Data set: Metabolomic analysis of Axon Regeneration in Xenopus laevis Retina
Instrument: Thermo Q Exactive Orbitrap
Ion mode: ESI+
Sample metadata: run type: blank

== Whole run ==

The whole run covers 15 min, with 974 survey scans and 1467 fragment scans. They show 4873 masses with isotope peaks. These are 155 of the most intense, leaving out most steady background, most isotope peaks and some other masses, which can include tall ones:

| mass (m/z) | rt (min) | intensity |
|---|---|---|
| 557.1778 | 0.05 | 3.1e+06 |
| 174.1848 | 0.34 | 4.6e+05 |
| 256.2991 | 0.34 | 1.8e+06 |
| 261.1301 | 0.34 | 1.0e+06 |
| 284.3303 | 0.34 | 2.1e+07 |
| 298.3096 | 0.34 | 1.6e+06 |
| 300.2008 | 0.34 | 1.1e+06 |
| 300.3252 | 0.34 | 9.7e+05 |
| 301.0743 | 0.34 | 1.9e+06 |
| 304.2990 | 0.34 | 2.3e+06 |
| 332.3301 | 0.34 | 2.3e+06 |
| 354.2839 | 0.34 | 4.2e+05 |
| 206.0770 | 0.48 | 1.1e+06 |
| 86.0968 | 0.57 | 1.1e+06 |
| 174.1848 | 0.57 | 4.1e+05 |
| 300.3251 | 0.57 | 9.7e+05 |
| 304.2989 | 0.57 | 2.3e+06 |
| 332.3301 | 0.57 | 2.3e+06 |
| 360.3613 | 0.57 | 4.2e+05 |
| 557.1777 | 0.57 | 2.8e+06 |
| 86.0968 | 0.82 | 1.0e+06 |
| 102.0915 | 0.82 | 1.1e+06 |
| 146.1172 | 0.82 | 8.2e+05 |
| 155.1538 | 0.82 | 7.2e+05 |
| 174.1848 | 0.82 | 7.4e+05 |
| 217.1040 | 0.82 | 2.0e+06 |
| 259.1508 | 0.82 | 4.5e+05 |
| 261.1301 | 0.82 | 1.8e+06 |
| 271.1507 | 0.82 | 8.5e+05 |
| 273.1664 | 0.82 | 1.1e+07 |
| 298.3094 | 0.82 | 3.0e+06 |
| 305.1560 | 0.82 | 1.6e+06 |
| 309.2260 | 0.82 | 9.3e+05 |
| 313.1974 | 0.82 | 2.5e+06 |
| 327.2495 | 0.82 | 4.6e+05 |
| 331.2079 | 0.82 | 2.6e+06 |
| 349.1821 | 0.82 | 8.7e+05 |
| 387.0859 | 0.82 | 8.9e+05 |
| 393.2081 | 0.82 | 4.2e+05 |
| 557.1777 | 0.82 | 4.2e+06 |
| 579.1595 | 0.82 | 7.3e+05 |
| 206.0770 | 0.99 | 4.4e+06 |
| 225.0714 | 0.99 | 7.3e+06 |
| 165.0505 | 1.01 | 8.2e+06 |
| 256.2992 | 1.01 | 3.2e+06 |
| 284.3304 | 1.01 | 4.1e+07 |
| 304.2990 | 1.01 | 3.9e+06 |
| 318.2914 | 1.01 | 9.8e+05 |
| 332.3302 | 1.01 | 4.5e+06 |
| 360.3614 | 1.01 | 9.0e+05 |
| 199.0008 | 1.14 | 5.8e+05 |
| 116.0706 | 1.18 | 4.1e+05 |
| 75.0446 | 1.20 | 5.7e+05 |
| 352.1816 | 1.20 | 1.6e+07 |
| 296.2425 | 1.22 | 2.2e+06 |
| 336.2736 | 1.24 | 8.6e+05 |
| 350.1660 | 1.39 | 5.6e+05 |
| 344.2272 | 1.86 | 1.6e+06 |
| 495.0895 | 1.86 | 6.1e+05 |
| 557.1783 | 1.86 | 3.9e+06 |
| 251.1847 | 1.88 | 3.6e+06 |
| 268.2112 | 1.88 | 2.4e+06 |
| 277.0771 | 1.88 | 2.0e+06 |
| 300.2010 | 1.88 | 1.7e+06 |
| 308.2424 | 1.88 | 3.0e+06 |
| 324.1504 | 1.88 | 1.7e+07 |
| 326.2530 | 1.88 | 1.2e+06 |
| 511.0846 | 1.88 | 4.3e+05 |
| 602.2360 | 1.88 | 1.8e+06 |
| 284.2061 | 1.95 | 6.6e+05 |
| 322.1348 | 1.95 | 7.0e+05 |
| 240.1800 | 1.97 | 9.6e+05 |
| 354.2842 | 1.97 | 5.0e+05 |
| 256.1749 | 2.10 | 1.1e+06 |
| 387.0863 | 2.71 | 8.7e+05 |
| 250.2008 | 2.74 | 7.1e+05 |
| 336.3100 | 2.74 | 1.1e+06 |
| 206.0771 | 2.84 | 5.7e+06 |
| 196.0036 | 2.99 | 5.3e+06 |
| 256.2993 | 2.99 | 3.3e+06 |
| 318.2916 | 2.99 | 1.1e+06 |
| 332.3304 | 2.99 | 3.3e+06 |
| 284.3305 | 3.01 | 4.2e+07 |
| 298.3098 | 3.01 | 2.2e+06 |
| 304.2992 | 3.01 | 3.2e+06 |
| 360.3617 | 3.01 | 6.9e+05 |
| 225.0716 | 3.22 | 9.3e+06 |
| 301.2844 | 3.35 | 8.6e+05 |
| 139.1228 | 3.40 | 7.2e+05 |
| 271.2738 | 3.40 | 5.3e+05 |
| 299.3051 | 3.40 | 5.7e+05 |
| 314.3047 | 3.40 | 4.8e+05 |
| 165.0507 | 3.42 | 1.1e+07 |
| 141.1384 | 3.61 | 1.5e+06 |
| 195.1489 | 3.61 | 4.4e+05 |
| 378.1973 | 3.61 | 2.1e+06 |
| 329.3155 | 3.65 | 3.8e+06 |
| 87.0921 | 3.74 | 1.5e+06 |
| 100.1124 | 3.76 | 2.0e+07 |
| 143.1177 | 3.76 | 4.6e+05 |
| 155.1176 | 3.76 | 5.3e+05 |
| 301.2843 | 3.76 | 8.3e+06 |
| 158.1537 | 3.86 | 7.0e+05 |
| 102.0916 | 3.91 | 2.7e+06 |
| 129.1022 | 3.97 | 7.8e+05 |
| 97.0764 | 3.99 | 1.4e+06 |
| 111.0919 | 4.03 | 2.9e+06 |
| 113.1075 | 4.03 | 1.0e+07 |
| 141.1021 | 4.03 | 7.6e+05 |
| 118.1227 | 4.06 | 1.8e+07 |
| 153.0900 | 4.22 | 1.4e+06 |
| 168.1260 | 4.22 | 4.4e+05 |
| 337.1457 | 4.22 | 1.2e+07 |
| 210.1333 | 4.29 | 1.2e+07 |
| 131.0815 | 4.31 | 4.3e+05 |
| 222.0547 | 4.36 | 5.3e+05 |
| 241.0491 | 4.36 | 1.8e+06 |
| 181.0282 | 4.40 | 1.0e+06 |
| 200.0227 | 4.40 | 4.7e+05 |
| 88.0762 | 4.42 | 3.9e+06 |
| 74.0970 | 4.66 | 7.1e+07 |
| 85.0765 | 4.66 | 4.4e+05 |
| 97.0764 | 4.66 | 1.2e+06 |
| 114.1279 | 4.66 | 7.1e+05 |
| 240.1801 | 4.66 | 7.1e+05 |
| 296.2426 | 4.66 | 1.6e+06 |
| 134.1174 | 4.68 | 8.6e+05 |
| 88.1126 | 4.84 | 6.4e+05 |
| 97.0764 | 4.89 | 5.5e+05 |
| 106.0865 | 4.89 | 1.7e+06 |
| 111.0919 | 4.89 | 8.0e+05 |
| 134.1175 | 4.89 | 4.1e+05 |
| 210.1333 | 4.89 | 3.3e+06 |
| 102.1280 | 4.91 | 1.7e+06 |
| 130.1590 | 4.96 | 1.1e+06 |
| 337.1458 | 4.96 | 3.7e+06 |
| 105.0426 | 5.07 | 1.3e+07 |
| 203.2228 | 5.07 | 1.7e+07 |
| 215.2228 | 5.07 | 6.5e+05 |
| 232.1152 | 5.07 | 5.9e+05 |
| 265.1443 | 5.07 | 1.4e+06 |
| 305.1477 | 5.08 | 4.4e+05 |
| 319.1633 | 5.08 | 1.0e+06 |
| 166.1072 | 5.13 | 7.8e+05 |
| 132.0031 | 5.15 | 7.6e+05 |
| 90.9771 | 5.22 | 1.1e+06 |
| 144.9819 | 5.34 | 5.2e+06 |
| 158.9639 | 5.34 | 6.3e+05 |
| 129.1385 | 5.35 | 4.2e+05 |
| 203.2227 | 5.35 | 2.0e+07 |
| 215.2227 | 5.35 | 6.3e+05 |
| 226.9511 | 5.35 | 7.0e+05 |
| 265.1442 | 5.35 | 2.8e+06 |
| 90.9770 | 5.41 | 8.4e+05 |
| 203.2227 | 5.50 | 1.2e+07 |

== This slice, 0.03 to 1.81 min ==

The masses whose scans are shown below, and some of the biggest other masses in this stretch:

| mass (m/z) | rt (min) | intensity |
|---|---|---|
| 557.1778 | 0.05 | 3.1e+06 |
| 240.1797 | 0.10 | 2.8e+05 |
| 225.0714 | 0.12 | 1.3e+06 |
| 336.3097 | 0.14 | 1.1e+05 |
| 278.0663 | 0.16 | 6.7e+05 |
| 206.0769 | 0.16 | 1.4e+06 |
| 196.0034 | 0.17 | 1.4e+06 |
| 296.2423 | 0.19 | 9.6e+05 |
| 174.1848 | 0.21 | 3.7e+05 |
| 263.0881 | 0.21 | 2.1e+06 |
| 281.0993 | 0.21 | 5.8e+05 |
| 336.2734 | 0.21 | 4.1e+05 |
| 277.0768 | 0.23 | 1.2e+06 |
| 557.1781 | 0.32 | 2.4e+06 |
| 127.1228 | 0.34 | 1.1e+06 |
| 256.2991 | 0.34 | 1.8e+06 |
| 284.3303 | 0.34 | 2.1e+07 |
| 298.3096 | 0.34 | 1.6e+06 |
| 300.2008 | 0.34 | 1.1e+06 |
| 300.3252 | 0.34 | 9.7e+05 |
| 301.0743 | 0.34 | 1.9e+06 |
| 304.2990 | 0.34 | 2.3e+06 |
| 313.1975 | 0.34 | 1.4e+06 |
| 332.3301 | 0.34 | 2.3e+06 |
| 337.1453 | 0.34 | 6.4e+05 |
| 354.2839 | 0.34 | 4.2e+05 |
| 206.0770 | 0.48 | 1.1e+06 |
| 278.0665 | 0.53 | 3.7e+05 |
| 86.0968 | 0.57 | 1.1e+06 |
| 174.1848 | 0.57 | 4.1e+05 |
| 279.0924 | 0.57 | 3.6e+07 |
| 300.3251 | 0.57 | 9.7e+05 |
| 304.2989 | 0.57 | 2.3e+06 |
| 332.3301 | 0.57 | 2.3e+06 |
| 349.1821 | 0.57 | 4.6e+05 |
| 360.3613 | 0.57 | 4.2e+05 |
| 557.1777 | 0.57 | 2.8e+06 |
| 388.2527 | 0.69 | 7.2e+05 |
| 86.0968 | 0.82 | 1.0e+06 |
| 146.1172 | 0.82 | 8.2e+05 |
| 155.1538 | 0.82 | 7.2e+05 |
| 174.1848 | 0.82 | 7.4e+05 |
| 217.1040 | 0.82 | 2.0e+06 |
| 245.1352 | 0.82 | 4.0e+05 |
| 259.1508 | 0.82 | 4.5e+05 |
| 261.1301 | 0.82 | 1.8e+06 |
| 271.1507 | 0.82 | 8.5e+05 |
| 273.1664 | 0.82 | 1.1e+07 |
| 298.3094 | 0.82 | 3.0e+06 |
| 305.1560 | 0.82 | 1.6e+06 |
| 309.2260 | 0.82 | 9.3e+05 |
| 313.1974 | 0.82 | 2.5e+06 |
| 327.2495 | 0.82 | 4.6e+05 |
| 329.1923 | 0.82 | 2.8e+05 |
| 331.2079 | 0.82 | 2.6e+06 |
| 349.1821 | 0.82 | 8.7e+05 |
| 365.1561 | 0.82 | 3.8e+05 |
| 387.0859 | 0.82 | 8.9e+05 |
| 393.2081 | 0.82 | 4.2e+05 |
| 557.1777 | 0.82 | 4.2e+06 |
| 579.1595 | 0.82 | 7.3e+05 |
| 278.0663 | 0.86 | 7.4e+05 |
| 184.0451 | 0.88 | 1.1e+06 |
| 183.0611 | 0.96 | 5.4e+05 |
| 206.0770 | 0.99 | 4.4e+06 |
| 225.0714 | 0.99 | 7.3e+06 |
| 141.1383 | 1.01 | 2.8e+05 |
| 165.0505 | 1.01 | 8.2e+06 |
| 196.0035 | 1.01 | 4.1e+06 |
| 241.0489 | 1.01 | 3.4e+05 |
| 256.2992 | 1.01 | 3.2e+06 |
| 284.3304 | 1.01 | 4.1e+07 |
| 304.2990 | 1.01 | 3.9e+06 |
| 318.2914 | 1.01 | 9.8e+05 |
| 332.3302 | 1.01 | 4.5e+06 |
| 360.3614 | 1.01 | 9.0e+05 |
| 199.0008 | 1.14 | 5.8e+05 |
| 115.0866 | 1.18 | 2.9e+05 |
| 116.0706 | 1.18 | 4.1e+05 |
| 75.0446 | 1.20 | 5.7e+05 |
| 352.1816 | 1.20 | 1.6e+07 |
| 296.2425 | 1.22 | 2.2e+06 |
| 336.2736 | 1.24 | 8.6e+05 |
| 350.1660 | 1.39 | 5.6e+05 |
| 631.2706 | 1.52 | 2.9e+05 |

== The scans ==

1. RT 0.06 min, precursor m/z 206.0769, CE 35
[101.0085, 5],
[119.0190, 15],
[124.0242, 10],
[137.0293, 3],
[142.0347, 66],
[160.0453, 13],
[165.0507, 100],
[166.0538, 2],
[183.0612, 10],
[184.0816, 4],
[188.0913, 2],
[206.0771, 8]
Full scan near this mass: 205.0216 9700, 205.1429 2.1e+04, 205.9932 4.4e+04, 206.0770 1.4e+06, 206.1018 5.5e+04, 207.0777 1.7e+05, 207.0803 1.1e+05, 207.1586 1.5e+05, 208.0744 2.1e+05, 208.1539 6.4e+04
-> Reads as magnesium adduct ion (MgC8H12N3O2+).

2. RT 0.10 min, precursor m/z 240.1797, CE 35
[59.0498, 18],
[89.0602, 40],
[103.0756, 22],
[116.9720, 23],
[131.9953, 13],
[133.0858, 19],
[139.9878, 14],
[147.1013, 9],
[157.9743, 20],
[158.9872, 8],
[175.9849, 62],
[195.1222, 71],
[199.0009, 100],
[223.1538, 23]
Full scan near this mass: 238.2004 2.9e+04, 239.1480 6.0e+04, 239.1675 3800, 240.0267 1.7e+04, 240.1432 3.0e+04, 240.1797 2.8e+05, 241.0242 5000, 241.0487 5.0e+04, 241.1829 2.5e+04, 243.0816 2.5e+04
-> C10H26NO5+; most likely C10H22O5 as [M+NH4]+. No structure assigned. Much of the strong signal is not assigned to this ion.

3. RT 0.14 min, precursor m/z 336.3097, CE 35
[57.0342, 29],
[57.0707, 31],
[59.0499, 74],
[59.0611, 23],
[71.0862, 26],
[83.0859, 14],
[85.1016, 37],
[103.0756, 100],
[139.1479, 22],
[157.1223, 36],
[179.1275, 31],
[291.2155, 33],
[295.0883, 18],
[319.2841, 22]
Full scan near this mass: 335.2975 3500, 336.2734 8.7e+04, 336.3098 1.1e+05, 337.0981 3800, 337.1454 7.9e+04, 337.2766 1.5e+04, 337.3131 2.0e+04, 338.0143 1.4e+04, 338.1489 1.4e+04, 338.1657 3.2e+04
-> C18H42NO4+; most likely C18H38O4 as [M+NH4]+. No structure assigned.
Peak formulas, by exact mass: 57.0342: C3H5O+; 57.0707: C4H9+; 59.0499: C3H7O+; 71.0862: C5H11+; 83.0859: C6H11+; 85.1016: C6H13+; 103.0756: C5H11O2+; 139.1479: C10H19+; 157.1223: C9H17O2+; 179.1275: C8H19O4+; 319.2841: C18H39O4+ (NH3 lost)

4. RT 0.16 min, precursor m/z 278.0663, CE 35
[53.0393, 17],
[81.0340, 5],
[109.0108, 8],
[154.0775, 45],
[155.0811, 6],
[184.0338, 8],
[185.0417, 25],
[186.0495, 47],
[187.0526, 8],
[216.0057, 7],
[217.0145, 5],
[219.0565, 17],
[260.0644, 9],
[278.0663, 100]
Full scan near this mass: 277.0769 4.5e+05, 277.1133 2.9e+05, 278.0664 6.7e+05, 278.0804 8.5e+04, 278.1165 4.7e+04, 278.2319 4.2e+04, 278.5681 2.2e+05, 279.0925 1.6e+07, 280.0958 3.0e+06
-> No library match. Tentative formulas, best first: C14H16NOS2+, score 0.08. Fragments with one fitting formula: 81.0340 C5H5O+, 53.0393 C4H5+.

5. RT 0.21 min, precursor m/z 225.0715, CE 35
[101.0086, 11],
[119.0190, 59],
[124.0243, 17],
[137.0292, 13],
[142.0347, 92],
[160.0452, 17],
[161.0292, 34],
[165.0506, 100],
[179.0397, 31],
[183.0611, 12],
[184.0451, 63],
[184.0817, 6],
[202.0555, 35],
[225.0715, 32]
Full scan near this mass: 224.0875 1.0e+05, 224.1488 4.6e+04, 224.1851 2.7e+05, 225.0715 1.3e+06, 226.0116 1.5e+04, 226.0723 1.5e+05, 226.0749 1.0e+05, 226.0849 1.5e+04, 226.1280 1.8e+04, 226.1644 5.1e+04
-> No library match. No formula scored well. Mass differences fit C2H2O to 183.0611, C2H4O2 to 165.0506.

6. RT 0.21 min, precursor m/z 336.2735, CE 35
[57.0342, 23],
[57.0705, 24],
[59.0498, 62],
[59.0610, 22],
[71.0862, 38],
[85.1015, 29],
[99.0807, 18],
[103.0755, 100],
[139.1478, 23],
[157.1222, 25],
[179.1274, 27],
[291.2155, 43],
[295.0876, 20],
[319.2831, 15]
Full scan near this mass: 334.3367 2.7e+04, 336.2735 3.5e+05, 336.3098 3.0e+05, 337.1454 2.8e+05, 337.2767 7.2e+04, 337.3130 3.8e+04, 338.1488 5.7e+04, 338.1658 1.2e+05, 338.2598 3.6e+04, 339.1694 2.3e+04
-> Tentative composition C17H38NO5+.
Peak formulas, by exact mass: 57.0342: C3H5O+; 57.0705: C4H9+; 59.0498: C3H7O+; 71.0862: C5H11+; 85.1015: C6H13+; 99.0807: C6H11O+; 103.0755: C5H11O2+; 139.1478: C10H19+; 157.1222: C9H17O2+; 179.1274: C8H19O4+; 291.2155: C15H31O5+ (C2H7N lost)

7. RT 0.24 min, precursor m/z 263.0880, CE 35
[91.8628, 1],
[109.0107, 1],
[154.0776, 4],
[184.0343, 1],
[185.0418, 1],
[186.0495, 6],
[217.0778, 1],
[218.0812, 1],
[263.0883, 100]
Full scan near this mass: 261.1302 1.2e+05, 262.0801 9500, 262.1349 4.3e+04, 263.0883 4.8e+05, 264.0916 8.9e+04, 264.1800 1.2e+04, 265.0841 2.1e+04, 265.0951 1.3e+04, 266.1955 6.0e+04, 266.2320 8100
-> [M]+ of C18H15S; a weak lead is triphenylsulfonium, c1ccc([S+](c2ccccc2)c2ccccc2)cc1 or something close to it.
Ranked candidates for C18H15S [M]+: triphenylsulfonium, c1ccc([S+](c2ccccc2)c2ccccc2)cc1: 49%; not listed: 51%
Peak formulas, by exact mass: 109.0107: C6H5S+; 154.0776: C12H10+•; 184.0343: C12H8S+•; 185.0418: C12H9S+ (C6H6 lost); 186.0495: C12H10S+•; 263.0883: precursor

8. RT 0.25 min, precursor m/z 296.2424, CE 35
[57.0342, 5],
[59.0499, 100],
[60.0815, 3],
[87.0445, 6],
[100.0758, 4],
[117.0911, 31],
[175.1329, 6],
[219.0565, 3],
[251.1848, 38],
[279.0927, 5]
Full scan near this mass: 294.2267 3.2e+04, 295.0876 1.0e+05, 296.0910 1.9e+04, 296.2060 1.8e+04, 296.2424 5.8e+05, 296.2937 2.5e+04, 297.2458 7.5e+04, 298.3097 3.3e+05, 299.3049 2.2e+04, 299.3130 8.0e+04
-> Tentative composition C14H34NO5+.
Ranked candidates for C14H30O5 [M+NH4]+: CCOCC(C)OCC(C)OCC(C)OCC(C)O: 27%; 2-[2-[2-(2-ethoxypropoxy)propoxy]propoxy]propan-1-ol, CCOC(C)COC(C)COC(C)COC(C)CO: 8%; CCOCCCOCCCOCCCOCCCO (in silico): 3%; not listed: 62%
Peak formulas, by exact mass: 57.0342: C3H5O+; 59.0499: C3H7O+; 87.0445: C4H7O2+; 117.0911: C6H13O2+; 251.1848: C12H27O5+ (C2H7N lost)

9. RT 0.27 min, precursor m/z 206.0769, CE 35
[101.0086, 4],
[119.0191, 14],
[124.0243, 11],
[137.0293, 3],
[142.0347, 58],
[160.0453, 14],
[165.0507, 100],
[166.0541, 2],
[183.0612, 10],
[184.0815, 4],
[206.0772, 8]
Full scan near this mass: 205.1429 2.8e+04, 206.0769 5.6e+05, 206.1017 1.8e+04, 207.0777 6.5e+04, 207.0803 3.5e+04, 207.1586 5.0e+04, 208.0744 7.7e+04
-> Reads as magnesium adduct ion (MgC8H12N3O2+).

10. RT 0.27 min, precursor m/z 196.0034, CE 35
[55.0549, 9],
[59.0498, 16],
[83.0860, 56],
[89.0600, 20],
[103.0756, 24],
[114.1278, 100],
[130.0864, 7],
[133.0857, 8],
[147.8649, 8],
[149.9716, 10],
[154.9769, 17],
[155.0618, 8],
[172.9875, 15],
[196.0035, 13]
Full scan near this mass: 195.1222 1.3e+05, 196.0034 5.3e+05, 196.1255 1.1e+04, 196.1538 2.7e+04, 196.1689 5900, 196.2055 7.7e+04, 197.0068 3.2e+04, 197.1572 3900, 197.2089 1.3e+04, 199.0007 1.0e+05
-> Likely inorganic or metal-containing ion. A better scan would help confirm this.

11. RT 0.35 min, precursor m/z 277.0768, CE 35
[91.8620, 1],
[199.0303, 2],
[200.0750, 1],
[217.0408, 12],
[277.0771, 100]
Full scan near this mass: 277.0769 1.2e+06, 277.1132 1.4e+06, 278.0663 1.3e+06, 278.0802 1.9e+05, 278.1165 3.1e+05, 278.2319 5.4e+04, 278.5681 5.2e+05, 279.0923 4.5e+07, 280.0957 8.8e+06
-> Tentative composition C18H14OP+. Another ion of the same compound would help confirm this. The spectrum may be mixed.

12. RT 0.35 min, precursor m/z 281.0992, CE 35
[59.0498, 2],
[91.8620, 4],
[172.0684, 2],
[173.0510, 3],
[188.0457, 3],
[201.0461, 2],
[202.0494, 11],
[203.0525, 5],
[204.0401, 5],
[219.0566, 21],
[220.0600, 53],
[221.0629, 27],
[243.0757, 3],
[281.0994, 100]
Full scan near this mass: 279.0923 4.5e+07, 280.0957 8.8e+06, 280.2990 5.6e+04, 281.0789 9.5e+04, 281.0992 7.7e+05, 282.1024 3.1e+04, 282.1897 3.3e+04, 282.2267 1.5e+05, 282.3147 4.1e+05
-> Tentative composition C18H17OS+. Another ion of the same compound would help confirm this.

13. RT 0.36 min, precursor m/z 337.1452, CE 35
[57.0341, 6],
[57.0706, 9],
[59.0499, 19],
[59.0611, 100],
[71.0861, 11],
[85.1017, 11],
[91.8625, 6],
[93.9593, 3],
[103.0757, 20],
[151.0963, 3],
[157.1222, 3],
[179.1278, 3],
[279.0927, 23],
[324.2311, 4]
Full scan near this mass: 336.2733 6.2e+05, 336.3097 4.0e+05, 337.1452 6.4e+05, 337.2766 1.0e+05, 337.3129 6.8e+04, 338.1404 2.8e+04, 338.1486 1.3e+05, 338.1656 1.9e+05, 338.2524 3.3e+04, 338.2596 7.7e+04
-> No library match. No formula scored well. Fragments with one fitting formula: 85.1017 C6H13+, 71.0861 C5H11+, 59.0611 C2H7N2+, 59.0499 C3H7O+, 57.0706 C4H9+, 57.0341 C3H5O+.

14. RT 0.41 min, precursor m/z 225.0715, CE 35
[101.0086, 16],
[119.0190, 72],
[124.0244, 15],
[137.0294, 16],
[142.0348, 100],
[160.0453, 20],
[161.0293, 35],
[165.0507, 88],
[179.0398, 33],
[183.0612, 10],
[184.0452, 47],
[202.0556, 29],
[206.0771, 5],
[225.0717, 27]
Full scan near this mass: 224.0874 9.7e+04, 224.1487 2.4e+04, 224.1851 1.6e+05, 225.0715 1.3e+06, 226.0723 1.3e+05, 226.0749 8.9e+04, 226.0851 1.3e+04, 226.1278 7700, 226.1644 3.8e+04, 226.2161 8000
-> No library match. No formula scored well. Mass differences fit C2H2O to 183.0612, C2H4O2 to 165.0507.

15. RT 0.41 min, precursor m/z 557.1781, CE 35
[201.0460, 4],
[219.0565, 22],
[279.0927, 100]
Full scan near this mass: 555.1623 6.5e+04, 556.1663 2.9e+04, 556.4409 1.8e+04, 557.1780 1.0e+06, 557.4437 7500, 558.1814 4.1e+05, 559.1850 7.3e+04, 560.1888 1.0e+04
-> Ion formula C36H31O2P2+; adduct and structure open.

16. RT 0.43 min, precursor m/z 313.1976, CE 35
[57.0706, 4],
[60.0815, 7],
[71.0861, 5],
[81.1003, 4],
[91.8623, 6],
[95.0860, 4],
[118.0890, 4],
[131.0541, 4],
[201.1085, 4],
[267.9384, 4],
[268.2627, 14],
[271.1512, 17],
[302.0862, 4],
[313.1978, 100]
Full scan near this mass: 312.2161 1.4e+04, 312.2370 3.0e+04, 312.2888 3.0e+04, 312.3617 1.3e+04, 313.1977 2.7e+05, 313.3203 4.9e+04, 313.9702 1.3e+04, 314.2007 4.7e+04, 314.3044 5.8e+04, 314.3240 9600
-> Ion formula C15H30NaO5+; adduct and structure open. Another ion of the same compound would help confirm this.

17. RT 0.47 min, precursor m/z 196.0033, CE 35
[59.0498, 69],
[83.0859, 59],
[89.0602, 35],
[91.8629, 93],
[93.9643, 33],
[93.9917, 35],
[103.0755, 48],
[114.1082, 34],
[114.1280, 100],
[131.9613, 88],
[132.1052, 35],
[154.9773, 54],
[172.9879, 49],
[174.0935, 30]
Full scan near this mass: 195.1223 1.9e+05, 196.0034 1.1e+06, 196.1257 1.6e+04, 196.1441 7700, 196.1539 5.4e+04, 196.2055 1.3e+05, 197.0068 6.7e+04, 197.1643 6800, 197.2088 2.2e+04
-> Likely inorganic or metal-containing ion. A better scan would help confirm this.

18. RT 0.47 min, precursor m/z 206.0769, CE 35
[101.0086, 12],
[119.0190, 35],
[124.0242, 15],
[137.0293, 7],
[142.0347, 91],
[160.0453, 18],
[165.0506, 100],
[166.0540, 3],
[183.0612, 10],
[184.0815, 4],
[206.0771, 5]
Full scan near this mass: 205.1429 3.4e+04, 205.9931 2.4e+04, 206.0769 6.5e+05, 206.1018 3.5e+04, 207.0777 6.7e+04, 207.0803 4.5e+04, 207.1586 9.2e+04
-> Reads as magnesium adduct ion (MgC8H12N3O2+).

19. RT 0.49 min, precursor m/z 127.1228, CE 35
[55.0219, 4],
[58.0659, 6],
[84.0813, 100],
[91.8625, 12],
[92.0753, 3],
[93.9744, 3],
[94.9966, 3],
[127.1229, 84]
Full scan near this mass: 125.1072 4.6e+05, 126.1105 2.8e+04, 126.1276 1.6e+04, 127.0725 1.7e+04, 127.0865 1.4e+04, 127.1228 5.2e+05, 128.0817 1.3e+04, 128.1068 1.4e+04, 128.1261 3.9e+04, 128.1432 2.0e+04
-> C7H15N2+; most likely C7H14N2 as [M+H]+. No structure assigned.
Peak formulas, by exact mass: 58.0659: C3H8N+ (C4H7N lost); 84.0813: C5H10N+ (C2H5N lost); 127.1229: precursor

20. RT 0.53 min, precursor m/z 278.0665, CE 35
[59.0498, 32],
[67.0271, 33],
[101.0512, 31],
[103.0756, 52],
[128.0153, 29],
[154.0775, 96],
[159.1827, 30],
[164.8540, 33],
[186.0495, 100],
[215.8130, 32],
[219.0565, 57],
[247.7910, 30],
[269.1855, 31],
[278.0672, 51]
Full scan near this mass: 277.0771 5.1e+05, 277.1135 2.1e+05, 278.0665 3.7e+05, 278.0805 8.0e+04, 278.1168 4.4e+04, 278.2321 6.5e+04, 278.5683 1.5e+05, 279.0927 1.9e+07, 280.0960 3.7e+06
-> Likely multiply charged ion. Another ion of the same compound would help confirm this. The spectrum may be mixed.

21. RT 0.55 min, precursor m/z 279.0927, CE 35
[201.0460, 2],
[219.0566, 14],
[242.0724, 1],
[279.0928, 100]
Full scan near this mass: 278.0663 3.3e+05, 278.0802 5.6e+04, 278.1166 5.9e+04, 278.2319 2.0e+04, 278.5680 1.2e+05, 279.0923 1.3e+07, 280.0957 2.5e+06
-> Tentative composition C18H16OP+.

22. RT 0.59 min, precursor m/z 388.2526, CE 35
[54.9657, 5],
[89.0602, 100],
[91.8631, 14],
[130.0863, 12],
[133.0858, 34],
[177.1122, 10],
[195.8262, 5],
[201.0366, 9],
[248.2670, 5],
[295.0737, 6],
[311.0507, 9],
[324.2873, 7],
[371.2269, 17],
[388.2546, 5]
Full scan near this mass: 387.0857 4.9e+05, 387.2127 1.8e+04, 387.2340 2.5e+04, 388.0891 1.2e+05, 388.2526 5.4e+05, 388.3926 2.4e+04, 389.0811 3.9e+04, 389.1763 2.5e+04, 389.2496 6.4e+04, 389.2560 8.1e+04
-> [M+NH4]+ of C16H34O9, probably Octaethylene glycol, OCCOCCOCCOCCOCCOCCOCCOCCO.
Ranked candidates for C16H34O9 [M+NH4]+: Octaethylene glycol, OCCOCCOCCOCCOCCOCCOCCOCCO: 83%; not listed: 17%
Peak formulas, by exact mass: 89.0602: C4H9O2+; 133.0858: C6H13O3+; 177.1122: C8H17O4+; 371.2269: C16H35O9+ (NH3 lost); 388.2546: precursor

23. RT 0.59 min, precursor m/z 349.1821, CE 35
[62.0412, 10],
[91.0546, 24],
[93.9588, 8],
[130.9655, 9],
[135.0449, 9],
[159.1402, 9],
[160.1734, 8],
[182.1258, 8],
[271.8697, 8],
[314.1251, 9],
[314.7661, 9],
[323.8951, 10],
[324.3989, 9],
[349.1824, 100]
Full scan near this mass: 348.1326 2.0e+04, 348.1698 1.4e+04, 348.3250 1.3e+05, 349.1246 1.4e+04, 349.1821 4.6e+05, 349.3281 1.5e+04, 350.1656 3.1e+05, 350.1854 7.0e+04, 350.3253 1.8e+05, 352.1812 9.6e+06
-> Tentative composition C14H30NaO8+. Another ion of the same compound would help confirm this.

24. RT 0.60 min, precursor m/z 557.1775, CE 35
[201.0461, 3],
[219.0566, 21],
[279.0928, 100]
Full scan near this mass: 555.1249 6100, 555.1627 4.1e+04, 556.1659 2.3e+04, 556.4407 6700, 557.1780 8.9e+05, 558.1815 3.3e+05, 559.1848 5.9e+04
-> Ion formula C36H31O2P2+; adduct and structure open.

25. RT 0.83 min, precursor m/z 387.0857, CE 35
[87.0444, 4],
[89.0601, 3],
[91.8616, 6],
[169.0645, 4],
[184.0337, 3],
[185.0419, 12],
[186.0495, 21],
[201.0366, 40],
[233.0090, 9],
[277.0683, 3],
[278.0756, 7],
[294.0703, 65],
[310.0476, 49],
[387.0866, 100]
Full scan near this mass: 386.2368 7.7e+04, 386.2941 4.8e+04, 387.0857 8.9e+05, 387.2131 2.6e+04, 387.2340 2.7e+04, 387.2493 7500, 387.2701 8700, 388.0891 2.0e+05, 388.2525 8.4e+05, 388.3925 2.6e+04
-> Tentative composition C24H19OS2+. Likely class: Benzene and substituted derivatives.
Peak formulas, by exact mass: 169.0645: C12H9O+; 185.0419: C12H9S+; 186.0495: C12H10S+•; 201.0366: C12H9OS+; 233.0090: C12H9OS2+; 277.0683: C18H13OS+; 278.0756: C18H14OS+•; 310.0476: C18H14OS2+•; 387.0866: precursor

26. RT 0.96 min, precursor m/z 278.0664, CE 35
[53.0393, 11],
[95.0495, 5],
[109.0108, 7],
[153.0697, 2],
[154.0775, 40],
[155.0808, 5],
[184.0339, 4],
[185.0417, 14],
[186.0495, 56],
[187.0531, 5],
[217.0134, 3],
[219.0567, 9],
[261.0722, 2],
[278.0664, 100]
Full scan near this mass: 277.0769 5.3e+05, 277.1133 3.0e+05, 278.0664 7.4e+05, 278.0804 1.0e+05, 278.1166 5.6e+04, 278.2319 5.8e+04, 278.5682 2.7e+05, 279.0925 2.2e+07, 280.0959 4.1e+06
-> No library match. Tentative formulas, best first: C14H16NOS2+, score 0.09. Fragments with one fitting formula: 95.0495 C6H7O+, 53.0393 C4H5+.

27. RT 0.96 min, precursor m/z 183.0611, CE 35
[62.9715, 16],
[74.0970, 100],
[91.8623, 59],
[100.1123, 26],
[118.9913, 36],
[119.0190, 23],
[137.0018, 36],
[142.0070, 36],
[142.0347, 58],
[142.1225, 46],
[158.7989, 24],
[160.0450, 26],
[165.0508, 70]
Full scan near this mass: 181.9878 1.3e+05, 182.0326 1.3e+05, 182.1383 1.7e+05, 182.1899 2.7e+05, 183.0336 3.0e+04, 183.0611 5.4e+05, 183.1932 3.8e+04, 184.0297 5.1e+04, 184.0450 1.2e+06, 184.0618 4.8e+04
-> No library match. No formula scored well. Mass differences fit H2O to 165.0508.

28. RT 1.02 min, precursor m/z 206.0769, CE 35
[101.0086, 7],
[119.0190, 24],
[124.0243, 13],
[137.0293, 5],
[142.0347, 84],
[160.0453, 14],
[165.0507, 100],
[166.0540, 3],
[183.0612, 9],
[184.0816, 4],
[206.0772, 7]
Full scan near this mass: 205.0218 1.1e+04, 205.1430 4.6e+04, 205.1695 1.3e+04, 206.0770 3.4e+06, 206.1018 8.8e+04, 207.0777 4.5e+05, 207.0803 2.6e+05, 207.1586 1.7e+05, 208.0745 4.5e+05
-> Reads as magnesium adduct ion (MgC8H12N3O2+).

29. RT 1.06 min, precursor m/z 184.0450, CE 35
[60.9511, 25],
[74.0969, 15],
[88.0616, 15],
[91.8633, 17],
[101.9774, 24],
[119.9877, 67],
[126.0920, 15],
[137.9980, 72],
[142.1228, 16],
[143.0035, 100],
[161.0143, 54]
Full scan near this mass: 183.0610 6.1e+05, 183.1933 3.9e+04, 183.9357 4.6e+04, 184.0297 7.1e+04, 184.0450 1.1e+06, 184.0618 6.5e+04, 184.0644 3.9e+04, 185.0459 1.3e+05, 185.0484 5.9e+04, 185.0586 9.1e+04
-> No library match. No formula scored well.

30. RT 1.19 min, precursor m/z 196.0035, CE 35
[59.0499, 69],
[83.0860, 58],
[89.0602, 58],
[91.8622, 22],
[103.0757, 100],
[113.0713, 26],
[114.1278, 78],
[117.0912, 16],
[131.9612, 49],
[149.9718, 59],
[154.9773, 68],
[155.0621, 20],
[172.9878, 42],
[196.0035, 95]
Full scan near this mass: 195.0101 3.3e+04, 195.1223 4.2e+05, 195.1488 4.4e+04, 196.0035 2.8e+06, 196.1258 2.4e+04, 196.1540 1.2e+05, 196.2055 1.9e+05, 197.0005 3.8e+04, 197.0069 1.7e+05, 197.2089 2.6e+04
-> Likely inorganic or metal-containing ion. A better scan would help confirm this.

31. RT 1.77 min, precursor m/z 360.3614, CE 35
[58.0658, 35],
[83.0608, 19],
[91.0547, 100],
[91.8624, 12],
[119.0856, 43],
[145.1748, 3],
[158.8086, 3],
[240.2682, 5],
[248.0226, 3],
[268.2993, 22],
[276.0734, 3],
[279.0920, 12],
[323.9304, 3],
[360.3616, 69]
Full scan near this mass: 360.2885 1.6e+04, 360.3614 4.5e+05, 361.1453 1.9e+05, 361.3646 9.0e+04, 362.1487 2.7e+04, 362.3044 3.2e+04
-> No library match. Tentative formulas, best first: C25H46N+, score 0.82. Assuming C25H46N+: assigned product ions: 268.2993 C18H38N+, 240.2682 C16H34N+, 119.0856 C9H11+, 91.0547 C7H7+, 58.0658 C3H8N+.

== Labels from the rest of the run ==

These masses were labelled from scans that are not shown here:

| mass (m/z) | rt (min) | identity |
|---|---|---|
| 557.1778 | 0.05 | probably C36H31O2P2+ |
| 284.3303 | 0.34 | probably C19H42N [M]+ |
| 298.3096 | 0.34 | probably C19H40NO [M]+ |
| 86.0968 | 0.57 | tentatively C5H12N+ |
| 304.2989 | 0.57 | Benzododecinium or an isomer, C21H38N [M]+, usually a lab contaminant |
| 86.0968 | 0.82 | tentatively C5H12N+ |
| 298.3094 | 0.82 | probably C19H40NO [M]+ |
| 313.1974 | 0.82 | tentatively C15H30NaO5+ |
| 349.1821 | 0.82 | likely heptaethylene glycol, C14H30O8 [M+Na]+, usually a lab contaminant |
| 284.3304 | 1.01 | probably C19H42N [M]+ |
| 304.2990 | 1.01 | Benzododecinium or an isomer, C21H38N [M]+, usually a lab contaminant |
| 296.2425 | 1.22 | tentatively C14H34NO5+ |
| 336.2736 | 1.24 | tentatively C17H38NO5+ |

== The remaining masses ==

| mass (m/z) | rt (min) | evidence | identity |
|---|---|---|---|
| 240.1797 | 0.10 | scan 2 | probably C10H22O5 [M+NH4]+ (the spectrum may be mixed) |
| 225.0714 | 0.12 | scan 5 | no label |
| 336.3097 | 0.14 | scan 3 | probably C18H38O4 [M+NH4]+ |
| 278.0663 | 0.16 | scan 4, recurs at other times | no label (perhaps background, or a peak's tail) |
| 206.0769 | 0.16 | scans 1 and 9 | probably a magnesium adduct ion |
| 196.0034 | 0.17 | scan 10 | probably an inorganic or metal-containing ion |
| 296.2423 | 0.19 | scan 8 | tentatively C14H34NO5+ |
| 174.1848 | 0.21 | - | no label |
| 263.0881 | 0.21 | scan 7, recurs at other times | tentatively triphenylsulfonium or an isomer, C18H15S [M]+ (perhaps background, or a peak's tail) |
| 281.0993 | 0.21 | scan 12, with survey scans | probably an isotope peak of 279.0924, and not the ion that its scan alone suggests |
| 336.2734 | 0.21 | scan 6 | tentatively C17H38NO5+ |
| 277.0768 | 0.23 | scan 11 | tentatively C18H14OP+ (the spectrum may be mixed) |
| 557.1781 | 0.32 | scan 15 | probably C36H31O2P2+ |
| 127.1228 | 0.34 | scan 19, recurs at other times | probably C7H14N2 [M+H]+ (perhaps background, or a peak's tail) |
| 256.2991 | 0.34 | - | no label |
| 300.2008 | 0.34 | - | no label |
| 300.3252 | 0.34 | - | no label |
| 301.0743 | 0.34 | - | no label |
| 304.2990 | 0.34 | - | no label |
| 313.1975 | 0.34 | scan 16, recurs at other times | probably C15H30NaO5+ (perhaps background, or a peak's tail) |
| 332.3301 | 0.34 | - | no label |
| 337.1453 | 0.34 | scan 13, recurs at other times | no label (perhaps background, or a peak's tail) |
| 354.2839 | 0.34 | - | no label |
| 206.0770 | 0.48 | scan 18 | probably a magnesium adduct ion |
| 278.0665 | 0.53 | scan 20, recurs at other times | probably a multiply charged ion (perhaps background, or a peak's tail) |
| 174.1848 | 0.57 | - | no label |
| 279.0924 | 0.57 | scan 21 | tentatively C18H16OP+ |
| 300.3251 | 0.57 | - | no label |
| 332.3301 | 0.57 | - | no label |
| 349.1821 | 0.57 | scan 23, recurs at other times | tentatively C14H30NaO8+ (perhaps background, or a peak's tail) |
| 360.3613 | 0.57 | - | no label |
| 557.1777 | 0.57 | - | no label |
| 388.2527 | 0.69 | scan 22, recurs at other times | likely Octaethylene glycol, C16H34O9 [M+NH4]+, usually a lab contaminant (perhaps background, or a peak's tail) |
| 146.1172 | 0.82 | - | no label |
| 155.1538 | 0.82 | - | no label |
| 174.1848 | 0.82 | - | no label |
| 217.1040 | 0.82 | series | likely an ethoxylated polymer, one of a series with steps of C2H4O |
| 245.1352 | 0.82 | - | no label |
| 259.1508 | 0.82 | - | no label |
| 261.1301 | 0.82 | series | likely an ethoxylated polymer, one of a series with steps of C2H4O |
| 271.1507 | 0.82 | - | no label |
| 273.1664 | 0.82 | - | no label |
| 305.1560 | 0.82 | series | likely an ethoxylated polymer, one of a series with steps of C2H4O |
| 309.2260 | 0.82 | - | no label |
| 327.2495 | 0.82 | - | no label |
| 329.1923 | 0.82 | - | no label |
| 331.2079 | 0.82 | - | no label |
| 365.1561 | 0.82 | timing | probably [M+K]+ of the molecule that gives 349.1821 (likely heptaethylene glycol), usually a lab contaminant |
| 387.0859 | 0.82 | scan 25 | tentatively C24H19OS2+ |
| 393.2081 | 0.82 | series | likely an ethoxylated polymer, one of a series with steps of C2H4O |
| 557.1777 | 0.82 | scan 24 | probably C36H31O2P2+ |
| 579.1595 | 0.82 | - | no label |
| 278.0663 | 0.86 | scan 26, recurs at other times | no label (perhaps background, or a peak's tail) |
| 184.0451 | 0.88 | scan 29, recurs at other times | no label (perhaps background, or a peak's tail) |
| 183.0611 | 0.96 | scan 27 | no label |
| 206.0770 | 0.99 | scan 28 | probably a magnesium adduct ion |
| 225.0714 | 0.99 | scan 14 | no label |
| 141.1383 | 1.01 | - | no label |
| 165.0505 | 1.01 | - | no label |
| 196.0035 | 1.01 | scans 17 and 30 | probably an inorganic or metal-containing ion |
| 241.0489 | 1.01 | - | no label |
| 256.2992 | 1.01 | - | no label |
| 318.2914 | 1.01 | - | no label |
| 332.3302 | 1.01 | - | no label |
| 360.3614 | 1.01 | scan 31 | no label |
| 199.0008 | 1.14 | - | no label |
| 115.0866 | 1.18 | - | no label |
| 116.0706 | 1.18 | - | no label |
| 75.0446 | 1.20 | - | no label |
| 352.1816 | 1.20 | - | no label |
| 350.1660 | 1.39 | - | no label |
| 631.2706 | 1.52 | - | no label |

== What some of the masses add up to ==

- At 0.82 min, 2 masses probably come from one molecule, likely heptaethylene glycol (C14H30O8), usually a lab contaminant: 349.1821 [M+Na]+ and 365.1561 [M+K]+.